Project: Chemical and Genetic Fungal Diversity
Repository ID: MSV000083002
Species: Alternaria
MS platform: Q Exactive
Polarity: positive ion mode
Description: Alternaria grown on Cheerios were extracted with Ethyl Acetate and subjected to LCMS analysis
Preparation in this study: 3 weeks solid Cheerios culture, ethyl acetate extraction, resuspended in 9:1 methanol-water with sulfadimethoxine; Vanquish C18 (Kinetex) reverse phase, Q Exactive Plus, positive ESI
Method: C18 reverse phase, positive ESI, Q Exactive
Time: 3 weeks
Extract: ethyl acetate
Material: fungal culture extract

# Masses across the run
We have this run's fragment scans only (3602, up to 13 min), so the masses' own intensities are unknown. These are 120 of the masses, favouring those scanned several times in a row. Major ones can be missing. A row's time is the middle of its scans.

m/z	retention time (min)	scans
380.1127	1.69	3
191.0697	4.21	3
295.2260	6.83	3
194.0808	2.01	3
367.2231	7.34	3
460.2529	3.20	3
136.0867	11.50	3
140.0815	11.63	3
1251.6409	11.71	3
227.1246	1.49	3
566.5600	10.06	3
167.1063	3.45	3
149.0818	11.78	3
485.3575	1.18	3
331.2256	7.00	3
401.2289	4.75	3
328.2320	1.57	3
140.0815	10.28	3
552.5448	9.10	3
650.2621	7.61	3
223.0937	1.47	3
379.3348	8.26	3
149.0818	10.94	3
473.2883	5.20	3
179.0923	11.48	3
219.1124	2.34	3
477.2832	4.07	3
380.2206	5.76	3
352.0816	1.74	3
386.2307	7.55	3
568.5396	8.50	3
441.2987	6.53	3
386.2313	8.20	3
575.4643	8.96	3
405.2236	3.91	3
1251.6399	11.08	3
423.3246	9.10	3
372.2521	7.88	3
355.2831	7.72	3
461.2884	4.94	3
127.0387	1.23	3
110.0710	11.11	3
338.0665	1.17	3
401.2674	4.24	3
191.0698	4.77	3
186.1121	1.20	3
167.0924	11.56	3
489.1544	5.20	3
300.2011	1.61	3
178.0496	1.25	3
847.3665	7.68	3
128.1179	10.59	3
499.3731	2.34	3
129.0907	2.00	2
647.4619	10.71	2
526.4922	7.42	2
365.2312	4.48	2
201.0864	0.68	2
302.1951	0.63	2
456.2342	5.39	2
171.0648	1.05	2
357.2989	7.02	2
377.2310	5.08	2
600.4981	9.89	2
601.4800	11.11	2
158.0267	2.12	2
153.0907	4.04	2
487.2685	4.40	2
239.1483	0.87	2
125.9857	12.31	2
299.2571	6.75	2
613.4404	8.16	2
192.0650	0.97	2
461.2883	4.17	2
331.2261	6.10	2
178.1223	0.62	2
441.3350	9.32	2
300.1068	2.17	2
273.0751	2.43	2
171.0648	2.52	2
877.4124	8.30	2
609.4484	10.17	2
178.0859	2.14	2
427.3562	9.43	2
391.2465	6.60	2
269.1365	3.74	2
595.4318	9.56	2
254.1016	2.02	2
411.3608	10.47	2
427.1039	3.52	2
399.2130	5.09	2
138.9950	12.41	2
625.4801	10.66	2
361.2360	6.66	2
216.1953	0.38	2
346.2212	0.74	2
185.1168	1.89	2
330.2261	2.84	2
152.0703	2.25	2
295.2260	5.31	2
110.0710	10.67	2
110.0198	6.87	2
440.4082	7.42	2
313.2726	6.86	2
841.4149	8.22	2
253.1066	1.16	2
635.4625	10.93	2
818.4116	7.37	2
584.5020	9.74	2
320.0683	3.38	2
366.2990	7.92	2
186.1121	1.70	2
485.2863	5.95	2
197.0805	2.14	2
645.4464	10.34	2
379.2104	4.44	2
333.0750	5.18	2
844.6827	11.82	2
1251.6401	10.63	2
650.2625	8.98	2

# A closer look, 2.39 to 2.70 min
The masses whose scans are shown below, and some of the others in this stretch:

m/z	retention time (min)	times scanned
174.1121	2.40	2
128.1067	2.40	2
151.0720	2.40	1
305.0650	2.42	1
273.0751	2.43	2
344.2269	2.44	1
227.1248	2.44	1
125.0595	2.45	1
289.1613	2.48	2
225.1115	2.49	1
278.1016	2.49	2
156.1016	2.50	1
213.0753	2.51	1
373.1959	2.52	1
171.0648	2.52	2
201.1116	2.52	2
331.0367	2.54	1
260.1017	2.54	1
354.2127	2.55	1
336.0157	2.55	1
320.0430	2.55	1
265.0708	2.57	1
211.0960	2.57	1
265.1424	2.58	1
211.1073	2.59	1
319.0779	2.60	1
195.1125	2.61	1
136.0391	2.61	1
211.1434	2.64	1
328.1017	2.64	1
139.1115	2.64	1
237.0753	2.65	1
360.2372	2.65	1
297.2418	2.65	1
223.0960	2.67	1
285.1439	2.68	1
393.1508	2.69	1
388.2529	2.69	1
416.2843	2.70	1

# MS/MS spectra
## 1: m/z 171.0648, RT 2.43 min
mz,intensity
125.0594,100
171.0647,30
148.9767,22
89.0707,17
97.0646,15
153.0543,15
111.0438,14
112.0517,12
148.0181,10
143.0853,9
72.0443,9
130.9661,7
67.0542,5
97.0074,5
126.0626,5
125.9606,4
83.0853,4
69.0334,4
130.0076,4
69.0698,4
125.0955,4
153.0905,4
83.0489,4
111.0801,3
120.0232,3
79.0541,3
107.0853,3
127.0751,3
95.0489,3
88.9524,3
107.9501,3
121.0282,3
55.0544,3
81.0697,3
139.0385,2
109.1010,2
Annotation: Likely formula C8H10O4 ([M+H]+, ion C8H11O4+). Estimated probability 0.99.
Peak formulas, by exact mass: 67.0542 C5H7+ | 83.0853 C6H11+ | 97.0646 C6H9O+ | 111.0438 C6H7O2+ | 125.0594 C7H9O2+ | 153.0543 C8H9O3+ | 171.0647 precursor
Ranked candidates for C8H10O4 [M+H]+: 0.15 Penicillic acid, C=C(C)C(=O)C(=CC(=O)O)OC | 0.06 5-hydroxy-4-methoxy-5-prop-1-en-2-ylfuran-2-one, C=C(C)C1(O)OC(=O)C=C1OC | 0.79 none of these

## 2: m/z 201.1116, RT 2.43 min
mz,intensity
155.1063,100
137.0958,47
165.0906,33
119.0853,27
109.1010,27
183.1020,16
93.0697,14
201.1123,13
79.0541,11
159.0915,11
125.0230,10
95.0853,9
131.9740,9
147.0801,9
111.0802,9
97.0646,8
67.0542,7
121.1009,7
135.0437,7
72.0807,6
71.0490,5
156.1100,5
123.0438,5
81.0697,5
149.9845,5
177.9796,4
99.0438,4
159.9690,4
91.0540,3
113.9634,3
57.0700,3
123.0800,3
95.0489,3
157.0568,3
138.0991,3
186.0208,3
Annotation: Likely formula C10H16O4 ([M+H]+, ion C10H17O4+). Estimated probability 0.93.
Peak formulas, by exact mass: 67.0542 C5H7+ | 71.0490 C4H7O+ | 79.0541 C6H7+ | 81.0697 C6H9+ | 93.0697 C7H9+ | 95.0853 C7H11+ | 97.0646 C6H9O+ | 109.1010 C8H13+ | 111.0802 C7H11O+ | 119.0853 C9H11+ | 123.0438 C7H7O2+ | 135.0437 C8H7O2+ | 137.0958 C9H13O+ | 147.0801 C10H11O+ | 155.1063 C9H15O2+ | 165.0906 C10H13O2+ | 183.1020 C10H15O3+ | 201.1123 precursor

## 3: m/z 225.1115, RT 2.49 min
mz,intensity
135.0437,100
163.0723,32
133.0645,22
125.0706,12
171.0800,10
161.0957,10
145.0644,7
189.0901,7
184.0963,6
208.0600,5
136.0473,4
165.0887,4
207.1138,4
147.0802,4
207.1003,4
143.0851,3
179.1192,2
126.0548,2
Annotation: Likely formula C12H16O4 ([M+H]+, ion C12H17O4+). Estimated probability 0.95.
Peak formulas, by exact mass: 133.0645 C9H9O+ | 135.0437 C8H7O2+ | 145.0644 C10H9O+ | 161.0957 C11H13O+ | 171.0800 C12H11O+ | 189.0901 C12H13O2+
Ranked candidates for C12H16O4 [M+H]+: 0.31 1-(1,3-Dihydro-4-hydroxy-1-isobenzofuran, CC(O)C(O)CC1OCc2c(O)cccc21 | 0.12 Vaccinol L, CC(O)C(O)CCc1cccc(O)c1C=O | 0.06 Xylarinol B, CC(O)C1CC(O)c2cccc(O)c2CO1 | 0.51 none of these

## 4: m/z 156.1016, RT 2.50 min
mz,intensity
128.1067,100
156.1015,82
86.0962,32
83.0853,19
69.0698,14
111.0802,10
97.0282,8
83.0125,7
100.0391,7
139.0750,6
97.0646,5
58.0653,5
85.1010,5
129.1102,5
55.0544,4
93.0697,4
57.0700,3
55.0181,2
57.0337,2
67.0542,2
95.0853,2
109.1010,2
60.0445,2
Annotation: Likely formula C8H13NO2 ([M+H]+, ion C8H14NO2+). Estimated probability 0.96.
Peak formulas, by exact mass: 55.0544 C4H7+ | 58.0653 C3H8N+ | 69.0698 C5H9+ | 83.0125 C4H3O2+ | 83.0853 C6H11+ | 85.1010 C6H13+ | 86.0962 C5H12N+ | 97.0282 C5H5O2+ | 97.0646 C6H9O+ | 100.0391 C4H6NO2+ | 111.0802 C7H11O+ | 128.1067 C7H14NO+ | 139.0750 C8H11O2+ | 156.1015 precursor
Ranked candidates for C8H13NO2 [M+H]+: 0.09 Bemegride, CCC1(C)CC(=O)NC(=O)C1 | 0.09 3-hydroxy-2-(2-methylpropyl)-1,2-dihydropyrrol-5-one, CC(C)CC1NC(=O)C=C1O | 0.09 3-butan-2-ylpyrrolidine-2,5-dione, CCC(C)C1CC(=O)NC1=O | 0.73 none of these

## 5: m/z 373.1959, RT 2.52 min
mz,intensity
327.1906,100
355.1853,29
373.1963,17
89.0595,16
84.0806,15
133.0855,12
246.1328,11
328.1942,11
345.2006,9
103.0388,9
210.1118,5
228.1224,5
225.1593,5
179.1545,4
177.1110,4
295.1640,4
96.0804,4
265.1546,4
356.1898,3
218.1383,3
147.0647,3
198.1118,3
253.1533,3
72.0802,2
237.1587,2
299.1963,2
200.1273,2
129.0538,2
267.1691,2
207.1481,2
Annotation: Likely formula C17H28N2O7 ([M+H]+, ion C17H29N2O7+). Estimated probability 0.94.
Peak formulas, by exact mass: 84.0806 C5H10N+ | 89.0595 C4H9O2+ | 103.0388 C4H7O3+ | 133.0855 C6H13O3+ | 179.1545 C11H19N2+ | 210.1118 C11H16NO3+ | 225.1593 C12H21N2O2+ | 228.1224 C11H18NO4+ | 246.1328 C11H20NO5+ | 327.1906 C16H27N2O5+ | 345.2006 C16H29N2O6+ | 355.1853 C17H27N2O6+ | 373.1963 precursor

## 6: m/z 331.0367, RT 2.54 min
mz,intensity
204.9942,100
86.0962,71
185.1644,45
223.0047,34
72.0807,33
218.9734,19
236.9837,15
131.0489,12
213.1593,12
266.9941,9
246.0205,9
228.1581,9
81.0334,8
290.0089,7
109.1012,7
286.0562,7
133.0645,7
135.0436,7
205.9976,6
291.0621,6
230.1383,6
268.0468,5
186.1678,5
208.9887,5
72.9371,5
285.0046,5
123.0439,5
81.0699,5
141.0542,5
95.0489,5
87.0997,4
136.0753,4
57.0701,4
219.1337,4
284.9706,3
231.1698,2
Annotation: Reads as metal adduct ion. Estimated probability 0.54.

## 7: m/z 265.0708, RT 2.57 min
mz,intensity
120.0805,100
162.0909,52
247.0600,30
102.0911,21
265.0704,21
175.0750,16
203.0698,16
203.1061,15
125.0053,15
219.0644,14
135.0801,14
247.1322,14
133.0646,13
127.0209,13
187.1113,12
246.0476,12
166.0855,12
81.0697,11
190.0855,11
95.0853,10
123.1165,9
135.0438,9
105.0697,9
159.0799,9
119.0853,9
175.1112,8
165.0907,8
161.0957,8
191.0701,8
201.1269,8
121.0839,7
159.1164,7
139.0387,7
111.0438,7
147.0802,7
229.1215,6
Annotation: Precursor loses H2O to 247.0600, CH2O2 to 219.0644. Fragments with one fitting formula: 139.0387 C7H7O3+, 135.0801 C9H11O+, 119.0853 C9H11+, 111.0438 C6H7O2+, 105.0697 C8H9+, 102.0911 C5H12NO+, 95.0853 C7H11+, 81.0697 C6H9+. Tentative formulas, best first: C11H15ClN2NaO2+, score 0.10. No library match.

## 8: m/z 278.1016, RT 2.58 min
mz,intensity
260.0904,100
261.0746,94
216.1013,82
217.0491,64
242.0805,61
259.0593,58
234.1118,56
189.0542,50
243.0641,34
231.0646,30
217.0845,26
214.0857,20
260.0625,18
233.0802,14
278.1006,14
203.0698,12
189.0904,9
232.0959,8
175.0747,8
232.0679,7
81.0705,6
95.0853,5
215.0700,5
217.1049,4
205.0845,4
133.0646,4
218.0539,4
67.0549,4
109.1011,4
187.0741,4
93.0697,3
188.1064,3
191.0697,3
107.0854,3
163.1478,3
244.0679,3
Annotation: The ion is C14H16NO5+. Estimated probability 0.97.
Peak formulas, by exact mass: 81.0705 C6H9+ | 95.0853 C7H11+ | 133.0646 C9H9O+ | 175.0747 C11H11O2+ | 189.0542 C11H9O3+ | 189.0904 C12H13O2+ | 203.0698 C12H11O3+ | 205.0845 C12H13O3+ | 214.0857 C13H12NO2+ | 215.0700 C13H11O3+ | 216.1013 C13H14NO2+ | 217.0491 C12H9O4+ | 217.0845 C13H13O3+ | 231.0646 C13H11O4+ | 232.0959 C13H14NO3+ | 233.0802 C13H13O4+ | 234.1118 C13H16NO3+ | 242.0805 C14H12NO3+ | 243.0641 C14H11O4+ | 260.0904 C14H14NO4+ | 261.0746 C14H13O5+ | 278.1006 precursor

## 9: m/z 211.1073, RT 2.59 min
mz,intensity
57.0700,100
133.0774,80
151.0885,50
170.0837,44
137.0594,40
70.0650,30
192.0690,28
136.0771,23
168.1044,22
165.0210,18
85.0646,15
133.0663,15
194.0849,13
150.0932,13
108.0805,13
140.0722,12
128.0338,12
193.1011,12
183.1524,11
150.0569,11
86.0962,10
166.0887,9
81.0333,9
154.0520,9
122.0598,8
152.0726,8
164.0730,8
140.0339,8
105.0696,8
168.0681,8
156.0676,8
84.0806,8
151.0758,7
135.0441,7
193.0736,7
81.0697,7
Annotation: The ion is C10H15N2O3+. This scan alone may not settle the call.

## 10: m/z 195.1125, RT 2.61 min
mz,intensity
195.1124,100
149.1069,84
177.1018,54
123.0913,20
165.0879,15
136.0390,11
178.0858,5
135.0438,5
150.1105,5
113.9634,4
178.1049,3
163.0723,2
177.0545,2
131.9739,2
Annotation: The ion is C10H15N2O2+. Estimated probability 0.99.
Peak formulas, by exact mass: 123.0913 C7H11N2+ | 135.0438 C8H7O2+ | 136.0390 C7H6NO2+ | 149.1069 C9H13N2+ | 177.1018 C10H13N2O+ | 178.0858 C10H12NO2+ | 195.1124 precursor
Ranked candidates for C10H14N2O2 [M+H]+: 0.11 3-ethyl-4-(1H-imidazol-5-ylmethyl)oxolan-2-one, CCC1C(=O)OCC1Cc1cnc[nH]1 | 0.07 Laccarin, CC(O)=C1C(O)=NC2C1=NCCC2C | 0.04 3-(4,5,6,7-tetrahydro-1H-benzimidazol-2-yl)propanoic acid, O=C(O)CCc1nc2c([nH]1)CCCC2 | 0.78 none of these

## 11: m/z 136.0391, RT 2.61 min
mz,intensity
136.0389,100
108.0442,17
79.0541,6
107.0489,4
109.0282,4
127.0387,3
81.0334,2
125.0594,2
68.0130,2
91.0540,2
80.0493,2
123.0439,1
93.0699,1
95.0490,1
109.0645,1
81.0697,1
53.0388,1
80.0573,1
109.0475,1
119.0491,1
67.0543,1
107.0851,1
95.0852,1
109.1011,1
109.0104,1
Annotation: The ion is C7H6NO2+. Estimated probability 0.98.
Peak formulas, by exact mass: 53.0388 C4H5+ | 68.0130 C3H2NO+ | 80.0493 C5H6N+ | 81.0334 C5H5O+ | 108.0442 C6H6NO+ | 109.0282 C6H5O2+ | 136.0389 precursor

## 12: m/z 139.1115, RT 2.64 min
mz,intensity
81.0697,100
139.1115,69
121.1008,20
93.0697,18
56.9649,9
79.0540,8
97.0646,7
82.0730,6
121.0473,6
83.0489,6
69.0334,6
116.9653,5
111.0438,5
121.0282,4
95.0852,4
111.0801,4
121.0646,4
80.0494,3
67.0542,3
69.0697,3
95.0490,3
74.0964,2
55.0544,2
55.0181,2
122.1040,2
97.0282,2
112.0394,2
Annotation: The ion is C9H15O+. Estimated probability 1.00.
Peak formulas, by exact mass: 69.0334 C4H5O+ | 79.0540 C6H7+ | 81.0697 C6H9+ | 83.0489 C5H7O+ | 93.0697 C7H9+ | 95.0852 C7H11+ | 97.0646 C6H9O+ | 139.1115 precursor

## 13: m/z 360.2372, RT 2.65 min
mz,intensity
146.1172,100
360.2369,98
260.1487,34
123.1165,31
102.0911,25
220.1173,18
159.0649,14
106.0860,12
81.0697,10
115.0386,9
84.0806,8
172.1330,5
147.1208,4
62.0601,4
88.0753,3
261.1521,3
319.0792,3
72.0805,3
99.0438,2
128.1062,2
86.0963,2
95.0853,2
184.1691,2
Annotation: Likely formula C18H33NO6 ([M+H]+, ion C18H34NO6+). Estimated probability 0.96.
Peak formulas, by exact mass: 81.0697 C6H9+ | 84.0806 C5H10N+ | 102.0911 C5H12NO+ | 106.0860 C4H12NO2+ | 115.0386 C5H7O3+ | 123.1165 C9H15+ | 146.1172 C7H16NO2+ | 159.0649 C7H11O4+ | 172.1330 C9H18NO2+ | 220.1173 C9H18NO5+ | 260.1487 C12H22NO5+ | 360.2369 precursor
Ranked candidates for C18H33NO6 [M+H]+: 0.04 COC(=O)CCC(=O)OC1CC(C)(C)N(OCC(C)(C)O)C(C)(C)C1 | 0.03 CC(C)(O)CON1C(C)(C)CC(OC(=O)CCCC(=O)O)CC1(C)C | 0.03 CC1(C)CC(O)CC(C)(C)N1CCOCCOC(=O)CCCC(=O)O (in silico) | 0.90 none of these

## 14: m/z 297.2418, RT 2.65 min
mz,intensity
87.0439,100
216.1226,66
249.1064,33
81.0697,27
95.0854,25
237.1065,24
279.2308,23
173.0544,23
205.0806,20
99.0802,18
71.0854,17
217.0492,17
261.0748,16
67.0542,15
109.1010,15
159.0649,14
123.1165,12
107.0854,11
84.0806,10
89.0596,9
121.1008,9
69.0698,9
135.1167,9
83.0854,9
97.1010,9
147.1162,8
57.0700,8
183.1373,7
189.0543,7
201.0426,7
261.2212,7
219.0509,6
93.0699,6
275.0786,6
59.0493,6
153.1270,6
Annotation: The ion is C18H33O3+. Estimated probability 0.99.
Peak formulas, by exact mass: 57.0700 C4H9+ | 59.0493 C3H7O+ | 67.0542 C5H7+ | 69.0698 C5H9+ | 71.0854 C5H11+ | 81.0697 C6H9+ | 83.0854 C6H11+ | 87.0439 C4H7O2+ | 93.0699 C7H9+ | 95.0854 C7H11+ | 97.1010 C7H13+ | 99.0802 C6H11O+ | 107.0854 C8H11+ | 109.1010 C8H13+ | 123.1165 C9H15+ | 135.1167 C10H15+ | 147.1162 C11H15+ | 153.1270 C10H17O+ | 183.1373 C11H19O2+ | 261.2212 C18H29O+ | 279.2308 C18H31O2+

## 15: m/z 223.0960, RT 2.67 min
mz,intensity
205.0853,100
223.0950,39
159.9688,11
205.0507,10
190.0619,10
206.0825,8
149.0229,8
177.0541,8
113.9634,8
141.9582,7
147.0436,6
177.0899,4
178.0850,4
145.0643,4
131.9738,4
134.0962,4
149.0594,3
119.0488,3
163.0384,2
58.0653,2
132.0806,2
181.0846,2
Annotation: Likely formula C12H14O4 ([M+H]+, ion C12H15O4+). Estimated probability 0.95.
Peak formulas, by exact mass: 147.0436 C9H7O2+ | 149.0229 C8H5O3+ | 177.0541 C10H9O3+ | 177.0899 C11H13O2+ | 190.0619 C11H10O3+• | 205.0853 C12H13O3+ | 223.0950 precursor

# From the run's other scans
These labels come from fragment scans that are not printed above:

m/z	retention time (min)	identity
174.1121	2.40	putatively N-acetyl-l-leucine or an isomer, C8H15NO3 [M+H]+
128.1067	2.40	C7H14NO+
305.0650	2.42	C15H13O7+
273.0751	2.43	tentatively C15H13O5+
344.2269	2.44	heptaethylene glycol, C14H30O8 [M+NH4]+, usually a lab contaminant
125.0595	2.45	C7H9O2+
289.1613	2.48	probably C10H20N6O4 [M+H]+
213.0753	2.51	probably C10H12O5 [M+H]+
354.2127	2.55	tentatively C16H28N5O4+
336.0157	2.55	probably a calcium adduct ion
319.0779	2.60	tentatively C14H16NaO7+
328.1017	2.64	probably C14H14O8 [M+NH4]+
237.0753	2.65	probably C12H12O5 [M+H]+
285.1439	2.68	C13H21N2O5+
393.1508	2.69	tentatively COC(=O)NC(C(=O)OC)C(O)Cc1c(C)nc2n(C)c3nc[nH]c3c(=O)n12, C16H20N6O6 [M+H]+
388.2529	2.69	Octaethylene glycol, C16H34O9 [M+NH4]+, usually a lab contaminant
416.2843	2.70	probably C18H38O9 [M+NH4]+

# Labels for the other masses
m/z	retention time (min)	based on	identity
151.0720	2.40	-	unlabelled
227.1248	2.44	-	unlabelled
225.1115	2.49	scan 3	probably C12H16O4 [M+H]+
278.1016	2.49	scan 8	C14H16NO5+
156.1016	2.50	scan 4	probably C8H13NO2 [M+H]+
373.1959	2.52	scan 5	probably C17H28N2O7 [M+H]+
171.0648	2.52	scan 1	probably C8H10O4 [M+H]+
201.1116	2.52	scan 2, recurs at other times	probably C10H16O4 [M+H]+ (perhaps background, or a peak's tail)
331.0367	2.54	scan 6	probably a metal adduct ion
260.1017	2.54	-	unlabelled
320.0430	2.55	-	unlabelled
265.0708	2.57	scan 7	unlabelled
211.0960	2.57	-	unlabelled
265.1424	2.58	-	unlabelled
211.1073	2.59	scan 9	probably C10H15N2O3+
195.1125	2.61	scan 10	C10H15N2O2+
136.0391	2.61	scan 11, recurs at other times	C7H6NO2+ (perhaps background, or a peak's tail)
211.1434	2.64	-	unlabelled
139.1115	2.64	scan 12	C9H15O+
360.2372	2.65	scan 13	probably C18H33NO6 [M+H]+
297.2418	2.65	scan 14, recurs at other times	C18H33O3+ (perhaps background, or a peak's tail)
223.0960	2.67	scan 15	probably C12H14O4 [M+H]+